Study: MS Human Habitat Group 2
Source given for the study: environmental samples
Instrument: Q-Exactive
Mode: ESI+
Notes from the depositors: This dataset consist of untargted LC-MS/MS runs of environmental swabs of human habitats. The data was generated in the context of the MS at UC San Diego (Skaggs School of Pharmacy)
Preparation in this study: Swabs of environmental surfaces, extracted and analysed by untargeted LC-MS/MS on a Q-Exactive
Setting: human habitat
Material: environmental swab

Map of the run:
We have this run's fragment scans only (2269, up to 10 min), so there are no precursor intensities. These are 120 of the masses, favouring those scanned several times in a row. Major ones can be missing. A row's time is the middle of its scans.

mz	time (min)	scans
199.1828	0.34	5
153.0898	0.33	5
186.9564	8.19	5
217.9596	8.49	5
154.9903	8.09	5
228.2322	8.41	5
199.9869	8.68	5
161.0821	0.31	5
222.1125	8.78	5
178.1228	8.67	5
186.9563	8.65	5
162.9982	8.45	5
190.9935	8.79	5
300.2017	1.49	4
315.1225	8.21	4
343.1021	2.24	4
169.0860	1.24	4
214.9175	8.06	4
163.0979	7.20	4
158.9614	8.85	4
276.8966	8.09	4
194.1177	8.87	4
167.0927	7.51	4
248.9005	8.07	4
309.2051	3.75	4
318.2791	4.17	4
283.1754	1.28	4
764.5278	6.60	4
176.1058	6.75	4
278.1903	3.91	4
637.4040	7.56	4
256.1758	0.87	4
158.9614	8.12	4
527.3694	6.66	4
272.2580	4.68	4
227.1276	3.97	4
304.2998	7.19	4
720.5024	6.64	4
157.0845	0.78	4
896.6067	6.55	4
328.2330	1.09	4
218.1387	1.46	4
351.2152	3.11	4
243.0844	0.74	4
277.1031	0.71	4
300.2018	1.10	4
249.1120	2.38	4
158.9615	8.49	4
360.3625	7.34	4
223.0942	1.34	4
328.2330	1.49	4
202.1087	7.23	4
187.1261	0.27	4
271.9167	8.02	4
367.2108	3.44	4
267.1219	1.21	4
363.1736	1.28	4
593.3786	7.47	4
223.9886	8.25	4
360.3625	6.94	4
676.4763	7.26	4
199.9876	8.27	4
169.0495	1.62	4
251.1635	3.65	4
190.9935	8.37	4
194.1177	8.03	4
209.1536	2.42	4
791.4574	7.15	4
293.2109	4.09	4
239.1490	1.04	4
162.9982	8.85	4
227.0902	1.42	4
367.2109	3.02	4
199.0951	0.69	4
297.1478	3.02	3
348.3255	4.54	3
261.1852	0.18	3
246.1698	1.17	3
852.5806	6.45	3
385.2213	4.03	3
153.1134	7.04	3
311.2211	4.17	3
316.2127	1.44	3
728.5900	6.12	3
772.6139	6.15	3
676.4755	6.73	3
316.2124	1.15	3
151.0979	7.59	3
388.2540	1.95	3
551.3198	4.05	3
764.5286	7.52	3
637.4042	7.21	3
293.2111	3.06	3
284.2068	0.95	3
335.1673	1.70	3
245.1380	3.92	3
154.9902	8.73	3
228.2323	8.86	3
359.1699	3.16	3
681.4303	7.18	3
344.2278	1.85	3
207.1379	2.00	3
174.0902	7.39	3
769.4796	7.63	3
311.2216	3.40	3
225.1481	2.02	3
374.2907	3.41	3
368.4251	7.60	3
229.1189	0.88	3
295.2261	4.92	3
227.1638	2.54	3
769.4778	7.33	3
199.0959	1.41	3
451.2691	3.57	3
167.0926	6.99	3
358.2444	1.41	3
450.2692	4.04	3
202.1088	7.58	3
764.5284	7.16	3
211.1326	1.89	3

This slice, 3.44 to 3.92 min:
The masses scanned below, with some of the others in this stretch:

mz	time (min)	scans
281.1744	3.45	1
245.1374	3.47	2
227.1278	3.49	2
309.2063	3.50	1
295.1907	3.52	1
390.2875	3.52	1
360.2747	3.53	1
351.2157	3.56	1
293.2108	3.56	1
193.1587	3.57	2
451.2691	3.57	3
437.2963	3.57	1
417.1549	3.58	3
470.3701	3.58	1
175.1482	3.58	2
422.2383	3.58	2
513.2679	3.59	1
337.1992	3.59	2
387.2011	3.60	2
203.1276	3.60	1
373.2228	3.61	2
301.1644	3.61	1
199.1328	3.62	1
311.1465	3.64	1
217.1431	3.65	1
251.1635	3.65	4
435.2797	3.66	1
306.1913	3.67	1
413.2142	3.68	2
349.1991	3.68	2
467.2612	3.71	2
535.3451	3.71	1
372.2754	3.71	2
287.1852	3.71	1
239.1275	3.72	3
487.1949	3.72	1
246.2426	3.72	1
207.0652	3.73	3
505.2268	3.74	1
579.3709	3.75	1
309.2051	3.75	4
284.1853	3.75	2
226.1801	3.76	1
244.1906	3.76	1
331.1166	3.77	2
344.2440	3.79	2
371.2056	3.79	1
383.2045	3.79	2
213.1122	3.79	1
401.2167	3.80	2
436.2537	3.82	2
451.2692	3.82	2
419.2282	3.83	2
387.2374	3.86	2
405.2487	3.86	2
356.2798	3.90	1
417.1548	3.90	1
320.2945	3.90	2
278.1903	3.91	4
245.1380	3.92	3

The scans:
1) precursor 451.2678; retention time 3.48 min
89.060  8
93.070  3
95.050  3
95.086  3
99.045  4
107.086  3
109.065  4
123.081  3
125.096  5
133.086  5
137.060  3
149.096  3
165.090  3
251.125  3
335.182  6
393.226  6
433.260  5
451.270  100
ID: Small ions: 149.096 C10H13O+, 125.096 C8H13O+, 123.081 C8H11O+, 109.065 C7H9O+, 107.086 C8H11+, 99.045 C5H7O2+, 95.086 C7H11+, 95.050 C6H7O+, 93.070 C7H9+, 89.060 C4H9O2+. Often a marker: 89.060 (polyethylene glycol unit); isomers are possible.

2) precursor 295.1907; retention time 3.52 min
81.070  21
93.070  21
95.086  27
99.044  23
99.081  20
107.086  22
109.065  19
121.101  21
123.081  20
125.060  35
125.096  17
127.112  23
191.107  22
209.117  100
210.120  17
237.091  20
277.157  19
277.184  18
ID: C17H27O4+; most likely C17H26O4 as [M+H]+. No structure assigned. Confidence 0.88.
Assigned peaks: 81.070 = C6H9+ | 93.070 = C7H9+ | 95.086 = C7H11+ | 99.044 = C5H7O2+ | 99.081 = C6H11O+ | 107.086 = C8H11+ | 109.065 = C7H9O+ | 121.101 = C9H13+ | 123.081 = C8H11O+ | 125.060 = C7H9O2+ | 125.096 = C8H13O+ | 127.112 = C8H15O+ | 191.107 = C12H15O2+ | 209.117 = C12H17O3+

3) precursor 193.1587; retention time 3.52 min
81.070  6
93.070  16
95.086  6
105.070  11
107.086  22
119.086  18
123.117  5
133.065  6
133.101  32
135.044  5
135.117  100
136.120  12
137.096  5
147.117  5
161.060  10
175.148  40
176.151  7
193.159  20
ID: C13H21O+; most likely C13H20O as [M+H]+. No structure assigned. Confidence 0.80.
Ranked candidates for C13H20O [M+H]+: Ionone, CC(=O)C=CC1C(C)=CCCC1(C)C, p=5% | 1-(3-methyl-6-prop-1-en-2-ylcyclohex-2-en-1-yl)propan-2-one, C=C(C)C1CCC(C)=CC1CC(C)=O, p=5% | pseudoionone, CC(=O)C=CC=C(C)CCC=C(C)C, p=4% | not listed, p=86%
Assigned peaks: 81.070 = C6H9+ | 93.070 = C7H9+ | 95.086 = C7H11+ | 105.070 = C8H9+ | 107.086 = C8H11+ | 119.086 = C9H11+ | 123.117 = C9H15+ | 135.117 = C10H15+ | 137.096 = C9H13O+ | 147.117 = C11H15+ | 175.148 = C13H19+ | 193.159 = C13H21O+ (precursor)

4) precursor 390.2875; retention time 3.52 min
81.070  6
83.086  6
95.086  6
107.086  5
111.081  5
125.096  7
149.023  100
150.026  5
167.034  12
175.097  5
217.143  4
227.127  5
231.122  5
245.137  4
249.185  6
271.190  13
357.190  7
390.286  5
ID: Small ions: 125.096 C8H13O+, 107.086 C8H11+, 95.086 C7H11+, 83.086 C6H11+, 81.070 C6H9+.

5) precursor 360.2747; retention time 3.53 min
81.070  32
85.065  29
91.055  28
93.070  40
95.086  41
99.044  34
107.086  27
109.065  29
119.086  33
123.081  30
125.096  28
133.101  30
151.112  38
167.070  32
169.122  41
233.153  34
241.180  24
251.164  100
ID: Best ion formula, uncertain: C19H38NO5+. The call may need more than this one scan. Confidence 0.61.
Assigned peaks: 81.070 = C6H9+ | 85.065 = C5H9O+ | 91.055 = C7H7+ | 93.070 = C7H9+ | 95.086 = C7H11+ | 99.044 = C5H7O2+ | 107.086 = C8H11+ | 109.065 = C7H9O+ | 119.086 = C9H11+ | 123.081 = C8H11O+ | 125.096 = C8H13O+ | 151.112 = C10H15O+ | 167.070 = C9H11O3+ | 169.122 = C10H17O2+ | 241.180 = C14H25O3+

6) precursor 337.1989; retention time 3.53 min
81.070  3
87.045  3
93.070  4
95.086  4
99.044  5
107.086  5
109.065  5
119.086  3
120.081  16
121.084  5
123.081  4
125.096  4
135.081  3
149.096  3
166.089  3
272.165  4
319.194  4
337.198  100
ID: Small ions: 125.096 C8H13O+, 123.081 C8H11O+, 120.081 C8H10N+, 119.086 C9H11+, 109.065 C7H9O+, 107.086 C8H11+, 99.044 C5H7O2+, 95.086 C7H11+, 93.070 C7H9+, 87.045 C4H7O2+, 81.070 C6H9+. Often a marker: 120.081 (phenylalanine immonium); isomers are possible.

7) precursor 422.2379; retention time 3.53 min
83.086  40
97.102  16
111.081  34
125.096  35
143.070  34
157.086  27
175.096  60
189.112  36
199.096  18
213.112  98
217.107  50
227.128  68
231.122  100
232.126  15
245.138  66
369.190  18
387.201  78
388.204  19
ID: Best ion formula, uncertain: C19H36NO9+.
Assigned peaks: 83.086 = C6H11+ | 97.102 = C7H13+ | 111.081 = C7H11O+ | 125.096 = C8H13O+ | 143.070 = C7H11O3+ | 157.086 = C8H13O3+ | 175.096 = C8H15O4+ | 189.112 = C9H17O4+ | 199.096 = C10H15O4+ | 213.112 = C11H17O4+ | 217.107 = C10H17O5+ | 227.128 = C12H19O4+ | 231.122 = C11H19O5+ | 245.138 = C12H21O5+ | 369.190 = C19H29O7+ | 387.201 = C19H31O8+

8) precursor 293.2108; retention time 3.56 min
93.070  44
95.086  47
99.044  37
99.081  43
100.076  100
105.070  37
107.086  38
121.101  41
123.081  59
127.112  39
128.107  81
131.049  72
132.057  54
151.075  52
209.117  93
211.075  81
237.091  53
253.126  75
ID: C18H29O3+; most likely C18H28O3 as [M+H]+. No structure assigned. Confidence 0.70.
Assigned peaks: 93.070 = C7H9+ | 95.086 = C7H11+ | 99.044 = C5H7O2+ | 99.081 = C6H11O+ | 105.070 = C8H9+ | 107.086 = C8H11+ | 121.101 = C9H13+ | 123.081 = C8H11O+ | 127.112 = C8H15O+ | 131.049 = C9H7O+ | 132.057 = C9H8O+• | 151.075 = C9H11O2+ | 209.117 = C12H17O3+

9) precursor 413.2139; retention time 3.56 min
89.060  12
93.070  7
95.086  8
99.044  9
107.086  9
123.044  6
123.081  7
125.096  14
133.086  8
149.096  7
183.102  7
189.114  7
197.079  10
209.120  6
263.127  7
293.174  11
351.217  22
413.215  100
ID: C19H34NaO8+; most likely C19H34O8 as [M+Na]+. No structure assigned. Another ion of the same compound would help confirm this. Confidence 0.83.
Assigned peaks: 89.060 = C4H9O2+ | 93.070 = C7H9+ | 95.086 = C7H11+ | 99.044 = C5H7O2+ | 107.086 = C8H11+ | 123.044 = C7H7O2+ | 123.081 = C8H11O+ | 125.096 = C8H13O+ | 149.096 = C10H13O+ | 183.102 = C10H15O3+ | 197.079 = C8H14NaO4+ | 351.217 = C18H32NaO5+ | 413.215 = C19H34NaO8+ (precursor)

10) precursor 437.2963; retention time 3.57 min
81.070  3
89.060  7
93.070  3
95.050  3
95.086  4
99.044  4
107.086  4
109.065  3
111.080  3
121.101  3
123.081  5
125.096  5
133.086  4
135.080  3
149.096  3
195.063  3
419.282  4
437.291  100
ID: Small ions: 123.081 C8H11O+, 121.101 C9H13+, 109.065 C7H9O+, 107.086 C8H11+, 99.044 C5H7O2+, 95.086 C7H11+, 95.050 C6H7O+, 93.070 C7H9+, 89.060 C4H9O2+, 81.070 C6H9+. Often a marker: 89.060 (polyethylene glycol unit); isomers are possible.

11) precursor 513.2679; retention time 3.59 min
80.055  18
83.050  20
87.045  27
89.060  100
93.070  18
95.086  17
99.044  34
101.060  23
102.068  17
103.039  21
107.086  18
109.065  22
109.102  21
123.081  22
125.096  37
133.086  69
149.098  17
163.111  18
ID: Small ions: 125.096 C8H13O+, 109.102 C8H13+, 109.065 C7H9O+, 107.086 C8H11+, 103.039 C4H7O3+, 101.060 C5H9O2+, 99.044 C5H7O2+, 95.086 C7H11+, 93.070 C7H9+, 89.060 C4H9O2+, 87.045 C4H7O2+, 83.050 C5H7O+. Often a marker: 89.060 (polyethylene glycol unit); isomers are possible.

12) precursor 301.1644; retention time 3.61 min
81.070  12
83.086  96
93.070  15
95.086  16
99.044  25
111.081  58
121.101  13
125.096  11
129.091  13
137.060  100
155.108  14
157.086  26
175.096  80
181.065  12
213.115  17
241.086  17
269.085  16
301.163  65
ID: Best ion formula, uncertain: C15H25O6+. Confidence 0.77.
Assigned peaks: 81.070 = C6H9+ | 83.086 = C6H11+ | 93.070 = C7H9+ | 95.086 = C7H11+ | 99.044 = C5H7O2+ | 111.081 = C7H11O+ | 121.101 = C9H13+ | 125.096 = C8H13O+ | 129.091 = C7H13O2+ | 137.060 = C8H9O2+ | 157.086 = C8H13O3+ | 175.096 = C8H15O4+ | 301.163 = C15H25O6+ (precursor)

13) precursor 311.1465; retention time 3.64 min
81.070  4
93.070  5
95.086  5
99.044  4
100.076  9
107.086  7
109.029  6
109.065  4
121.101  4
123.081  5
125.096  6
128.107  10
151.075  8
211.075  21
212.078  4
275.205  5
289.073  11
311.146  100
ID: Ion formula C14H24NaO6+; adduct and structure open. Another ion of the same compound would help confirm this. Confidence 0.97.
Assigned peaks: 81.070 = C6H9+ | 93.070 = C7H9+ | 95.086 = C7H11+ | 99.044 = C5H7O2+ | 107.086 = C8H11+ | 109.029 = C6H5O2+ | 109.065 = C7H9O+ | 121.101 = C9H13+ | 123.081 = C8H11O+ | 125.096 = C8H13O+ | 151.075 = C9H11O2+ | 311.146 = C14H24NaO6+ (precursor)

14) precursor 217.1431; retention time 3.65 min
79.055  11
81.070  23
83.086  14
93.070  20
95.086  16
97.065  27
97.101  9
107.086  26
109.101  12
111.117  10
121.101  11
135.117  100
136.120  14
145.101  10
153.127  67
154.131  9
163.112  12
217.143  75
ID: [M+H]+ of C11H20O4, probably Undecanedioic acid, O=C(O)CCCCCCCCCC(=O)O. Confidence 0.76. Class: Fatty Acyls.
Ranked candidates for C11H20O4 [M+H]+: Undecanedioic acid, O=C(O)CCCCCCCCCC(=O)O, p=76% | not listed, p=24%
Assigned peaks: 79.055 = C6H7+ | 81.070 = C6H9+ | 83.086 = C6H11+ | 93.070 = C7H9+ | 95.086 = C7H11+ | 97.065 = C6H9O+ | 97.101 = C7H13+ | 107.086 = C8H11+ | 109.101 = C8H13+ | 111.117 = C8H15+ | 121.101 = C9H13+ | 135.117 = C10H15+ | 145.101 = C11H13+ | 153.127 = C10H17O+ | 163.112 = C11H15O+ | 217.143 = C11H21O4+ (precursor)

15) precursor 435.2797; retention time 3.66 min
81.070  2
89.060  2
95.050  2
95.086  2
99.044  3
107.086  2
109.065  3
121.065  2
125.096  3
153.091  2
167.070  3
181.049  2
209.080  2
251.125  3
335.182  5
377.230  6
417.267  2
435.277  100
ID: Small ions: 125.096 C8H13O+, 121.065 C8H9O+, 109.065 C7H9O+, 107.086 C8H11+, 99.044 C5H7O2+, 95.086 C7H11+, 95.050 C6H7O+, 89.060 C4H9O2+, 81.070 C6H9+. Often a marker: 89.060 (polyethylene glycol unit); isomers are possible. Candidate ion formulas, none certain: C19H39N4O7+ 0.11.

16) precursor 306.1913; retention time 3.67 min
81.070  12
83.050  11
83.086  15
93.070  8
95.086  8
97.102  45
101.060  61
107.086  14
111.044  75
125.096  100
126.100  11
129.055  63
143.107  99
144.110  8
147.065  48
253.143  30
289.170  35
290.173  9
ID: [M+NH4]+ of C14H24O6; a weak lead is Mono(2-ethyl-5-carboxypentyl) adipate, CCC(CCCC(=O)O)COC(=O)CCCCC(=O)O or something close to it. Confidence 0.51.
Ranked candidates for C14H24O6 [M+NH4]+: Mono(2-ethyl-5-carboxypentyl) adipate, CCC(CCCC(=O)O)COC(=O)CCCCC(=O)O, p=11% | 2-hydroxy-2-(4-hydroxyheptyl)-1,3-dioxonane-4,9-dione, CCCC(O)CCCC1(O)OC(=O)CCCCC(=O)O1, p=4% | not listed, p=85%
Assigned peaks: 81.070 = C6H9+ | 83.050 = C5H7O+ | 83.086 = C6H11+ | 93.070 = C7H9+ | 95.086 = C7H11+ | 97.102 = C7H13+ | 101.060 = C5H9O2+ | 107.086 = C8H11+ | 111.044 = C6H7O2+ | 125.096 = C8H13O+ | 129.055 = C6H9O3+ | 143.107 = C8H15O2+ | 147.065 = C6H11O4+ | 253.143 = C14H21O4+

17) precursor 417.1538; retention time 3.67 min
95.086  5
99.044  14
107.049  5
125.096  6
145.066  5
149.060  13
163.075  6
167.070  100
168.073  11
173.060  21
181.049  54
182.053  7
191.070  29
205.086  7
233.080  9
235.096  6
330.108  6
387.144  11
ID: [M+H-H2O]+ of C22H26O9; best candidate, uncertain: Ciwujiatone, COc1cc(C(=O)C2COC(c3cc(OC)c(O)c(OC)c3)C2CO)cc(OC)c1O. Confidence 0.55.
Ranked candidates for C22H26O9 [M+H-H2O]+: Ciwujiatone, COc1cc(C(=O)C2COC(c3cc(OC)c(O)c(OC)c3)C2CO)cc(OC)c1O, p=55% | COc1cc(C2OCC3C2COC3(O)c2cc(OC)c(O)c(OC)c2)cc(OC)c1O (in silico), p=3% | not listed, p=42%
Assigned peaks: 95.086 = C7H11+ | 99.044 = C5H7O2+ | 107.049 = C7H7O+ | 125.096 = C8H13O+ | 149.060 = C9H9O2+ | 163.075 = C10H11O2+ | 167.070 = C9H11O3+ | 173.060 = C11H9O2+ | 181.049 = C9H9O4+ | 191.070 = C11H11O3+ | 205.086 = C12H13O3+ | 233.080 = C13H13O4+ | 235.096 = C13H15O4+ | 387.144 = C21H23O7+

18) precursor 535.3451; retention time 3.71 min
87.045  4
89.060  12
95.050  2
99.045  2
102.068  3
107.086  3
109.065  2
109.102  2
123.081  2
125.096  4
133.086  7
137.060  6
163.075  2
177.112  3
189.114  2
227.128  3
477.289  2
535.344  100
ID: Small ions: 123.081 C8H11O+, 109.102 C8H13+, 109.065 C7H9O+, 107.086 C8H11+, 99.045 C5H7O2+, 95.050 C6H7O+, 89.060 C4H9O2+, 87.045 C4H7O2+. Often a marker: 89.060 (polyethylene glycol unit); isomers are possible.

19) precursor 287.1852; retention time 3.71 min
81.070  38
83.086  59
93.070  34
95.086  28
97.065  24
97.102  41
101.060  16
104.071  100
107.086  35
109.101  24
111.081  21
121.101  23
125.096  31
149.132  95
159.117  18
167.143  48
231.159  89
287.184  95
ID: C15H27O5+; most likely C15H26O5 as [M+H]+. No structure assigned. Confidence 0.79.
Ranked candidates for C15H26O5 [M+H]+: 12-(oxiran-2-ylmethoxy)-12-oxododecanoic acid, O=C(O)CCCCCCCCCCC(=O)OCC1CO1, p=22% | O=C1CCCCCCCCCCC(=O)OC(CO)CO1 (in silico), p=4% | not listed, p=74%
Assigned peaks: 81.070 = C6H9+ | 83.086 = C6H11+ | 93.070 = C7H9+ | 95.086 = C7H11+ | 97.065 = C6H9O+ | 97.102 = C7H13+ | 101.060 = C5H9O2+ | 107.086 = C8H11+ | 109.101 = C8H13+ | 111.081 = C7H11O+ | 121.101 = C9H13+ | 125.096 = C8H13O+ | 149.132 = C11H17+ | 159.117 = C12H15+ | 167.143 = C11H19O+ | 231.159 = C12H23O4+ | 287.184 = C15H27O5+ (precursor)

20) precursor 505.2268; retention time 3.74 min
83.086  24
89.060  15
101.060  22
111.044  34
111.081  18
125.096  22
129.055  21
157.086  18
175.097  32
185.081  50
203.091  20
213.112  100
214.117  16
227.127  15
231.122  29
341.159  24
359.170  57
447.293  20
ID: Best ion formula, uncertain: C23H37O12+.
Assigned peaks: 83.086 = C6H11+ | 89.060 = C4H9O2+ | 101.060 = C5H9O2+ | 111.044 = C6H7O2+ | 111.081 = C7H11O+ | 125.096 = C8H13O+ | 129.055 = C6H9O3+ | 157.086 = C8H13O3+ | 175.097 = C8H15O4+ | 185.081 = C9H13O4+ | 203.091 = C9H15O5+ | 213.112 = C11H17O4+ | 227.127 = C12H19O4+ | 231.122 = C11H19O5+ | 341.159 = C17H25O7+ | 359.170 = C17H27O8+

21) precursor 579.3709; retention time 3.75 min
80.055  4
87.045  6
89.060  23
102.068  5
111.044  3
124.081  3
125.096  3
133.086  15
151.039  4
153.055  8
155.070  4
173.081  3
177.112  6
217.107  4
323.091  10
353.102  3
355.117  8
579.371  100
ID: Small ions: 111.044 C6H7O2+, 89.060 C4H9O2+, 87.045 C4H7O2+. Often a marker: 89.060 (polyethylene glycol unit); isomers are possible.

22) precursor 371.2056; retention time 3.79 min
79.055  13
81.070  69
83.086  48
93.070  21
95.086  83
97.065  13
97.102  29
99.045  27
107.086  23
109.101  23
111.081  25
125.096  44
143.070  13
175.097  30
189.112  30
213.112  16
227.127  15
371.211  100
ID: Candidate ion formulas, none certain: C19H31O7+ 0.78. Assuming C19H31O7+: fragment formulas: 227.127 C12H19O4+, 213.112 C11H17O4+, 189.112 C9H17O4+, 175.097 C8H15O4+, 143.070 C7H11O3+, 125.096 C8H13O+, 111.081 C7H11O+, 109.101 C8H13+, 107.086 C8H11+, 99.045 C5H7O2+, 97.102 C7H13+, 97.065 C6H9O+, 95.086 C7H11+, 93.070 C7H9+, 83.086 C6H11+, 81.070 C6H9+, 79.055 C6H7+.

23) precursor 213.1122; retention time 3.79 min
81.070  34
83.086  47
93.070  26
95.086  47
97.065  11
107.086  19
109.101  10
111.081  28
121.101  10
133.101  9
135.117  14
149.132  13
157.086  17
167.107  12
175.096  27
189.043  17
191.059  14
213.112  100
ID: C11H17O4+; most likely C11H16O4 as [M+H]+. No structure assigned. Confidence 0.75.
Ranked candidates for C11H16O4 [M+H]+: 8-oxo-8-prop-2-ynoxyoctanoic acid, C#CCOC(=O)CCCCCCC(=O)O, p=42% | not listed, p=58%
Assigned peaks: 81.070 = C6H9+ | 83.086 = C6H11+ | 93.070 = C7H9+ | 95.086 = C7H11+ | 97.065 = C6H9O+ | 107.086 = C8H11+ | 109.101 = C8H13+ | 111.081 = C7H11O+ | 121.101 = C9H13+ | 135.117 = C10H15+ | 157.086 = C8H13O3+ | 167.107 = C10H15O2+ | 175.096 = C8H15O4+ | 213.112 = C11H17O4+ (precursor)

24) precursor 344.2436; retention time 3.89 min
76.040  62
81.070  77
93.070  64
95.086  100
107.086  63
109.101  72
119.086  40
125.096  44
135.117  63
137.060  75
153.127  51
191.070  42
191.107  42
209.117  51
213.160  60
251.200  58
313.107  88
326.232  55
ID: Best ion formula, uncertain: C18H34NO5+. Confidence 0.56.
Ranked candidates for C18H33NO5 [M+H]+: O=C(O)CNC(=O)CCCCCCCCC(=O)CCCCCCO (in silico), p=11% | not listed, p=89%
Assigned peaks: 76.040 = C2H6NO2+ | 81.070 = C6H9+ | 93.070 = C7H9+ | 95.086 = C7H11+ | 107.086 = C8H11+ | 109.101 = C8H13+ | 119.086 = C9H11+ | 125.096 = C8H13O+ | 135.117 = C10H15+ | 137.060 = C8H9O2+ | 153.127 = C10H17O+ | 251.200 = C16H27O2+ | 326.232 = C18H32NO4+

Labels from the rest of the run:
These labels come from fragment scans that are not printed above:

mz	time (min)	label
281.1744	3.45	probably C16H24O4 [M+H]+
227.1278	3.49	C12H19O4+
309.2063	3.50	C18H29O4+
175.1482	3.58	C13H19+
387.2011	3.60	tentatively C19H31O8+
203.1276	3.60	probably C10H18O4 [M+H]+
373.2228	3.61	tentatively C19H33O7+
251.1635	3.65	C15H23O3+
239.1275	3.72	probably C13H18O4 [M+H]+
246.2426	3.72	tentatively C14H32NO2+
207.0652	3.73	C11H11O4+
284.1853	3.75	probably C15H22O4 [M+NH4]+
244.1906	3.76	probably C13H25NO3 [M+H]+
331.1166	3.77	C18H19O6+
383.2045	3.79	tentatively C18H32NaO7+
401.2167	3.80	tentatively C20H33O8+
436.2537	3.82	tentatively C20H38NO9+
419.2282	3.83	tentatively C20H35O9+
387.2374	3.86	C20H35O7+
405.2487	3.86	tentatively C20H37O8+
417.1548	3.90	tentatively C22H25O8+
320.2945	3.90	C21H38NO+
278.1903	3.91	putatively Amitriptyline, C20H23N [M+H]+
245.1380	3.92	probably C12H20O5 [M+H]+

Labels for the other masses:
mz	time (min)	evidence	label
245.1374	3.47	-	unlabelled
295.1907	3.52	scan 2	probably C17H26O4 [M+H]+
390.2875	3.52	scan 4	unlabelled
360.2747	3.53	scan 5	tentatively C19H38NO5+
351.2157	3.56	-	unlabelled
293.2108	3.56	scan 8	probably C18H28O3 [M+H]+
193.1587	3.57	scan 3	probably C13H20O [M+H]+
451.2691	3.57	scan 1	unlabelled
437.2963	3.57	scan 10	unlabelled
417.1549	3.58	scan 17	tentatively Ciwujiatone, C22H26O9 [M+H-H2O]+
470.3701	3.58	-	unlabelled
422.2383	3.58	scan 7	tentatively C19H36NO9+
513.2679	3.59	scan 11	unlabelled
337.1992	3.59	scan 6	unlabelled
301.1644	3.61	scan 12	tentatively C15H25O6+
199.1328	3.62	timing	probably [M+H-H2O]+ of the molecule that gives 217.1431 (likely Undecanedioic acid)
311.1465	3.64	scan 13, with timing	probably [M+Na]+ of the molecule that gives 306.1913 (tentatively Mono(2-ethyl-5-carboxypentyl) adipate or an isomer), usually a lab contaminant
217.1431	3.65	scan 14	likely Undecanedioic acid, C11H20O4 [M+H]+
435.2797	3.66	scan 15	unlabelled
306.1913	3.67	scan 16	tentatively Mono(2-ethyl-5-carboxypentyl) adipate or an isomer, C14H24O6 [M+NH4]+, usually a lab contaminant
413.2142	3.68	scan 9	probably C19H34O8 [M+Na]+
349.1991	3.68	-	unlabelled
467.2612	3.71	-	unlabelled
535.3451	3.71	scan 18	unlabelled
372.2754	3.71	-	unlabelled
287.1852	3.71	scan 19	probably C15H26O5 [M+H]+
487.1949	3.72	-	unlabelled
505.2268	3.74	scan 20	tentatively C23H37O12+
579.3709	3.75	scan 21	unlabelled
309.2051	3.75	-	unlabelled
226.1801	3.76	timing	probably [M+H-H2O]+ of the molecule that gives 244.1906 (C13H25NO3)
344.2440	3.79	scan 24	tentatively C18H34NO5+
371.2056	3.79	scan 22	unlabelled
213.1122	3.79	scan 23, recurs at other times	probably C11H16O4 [M+H]+ (perhaps background, or a peak's tail)
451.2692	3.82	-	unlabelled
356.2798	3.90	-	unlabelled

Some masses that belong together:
- At 3.65 min, 2 masses probably come from one molecule, likely Undecanedioic acid (C11H20O4): 217.1431 [M+H]+ and 199.1328 [M+H-H2O]+.
- At 3.67 min, 2 masses probably come from one molecule, tentatively Mono(2-ethyl-5-carboxypentyl) adipate or an isomer (C14H24O6), usually a lab contaminant: 306.1913 [M+NH4]+ and 311.1465 [M+Na]+.
- At 3.76 min, 2 masses probably come from one molecule, C13H25NO3: 244.1906 [M+H]+ and 226.1801 [M+H-H2O]+.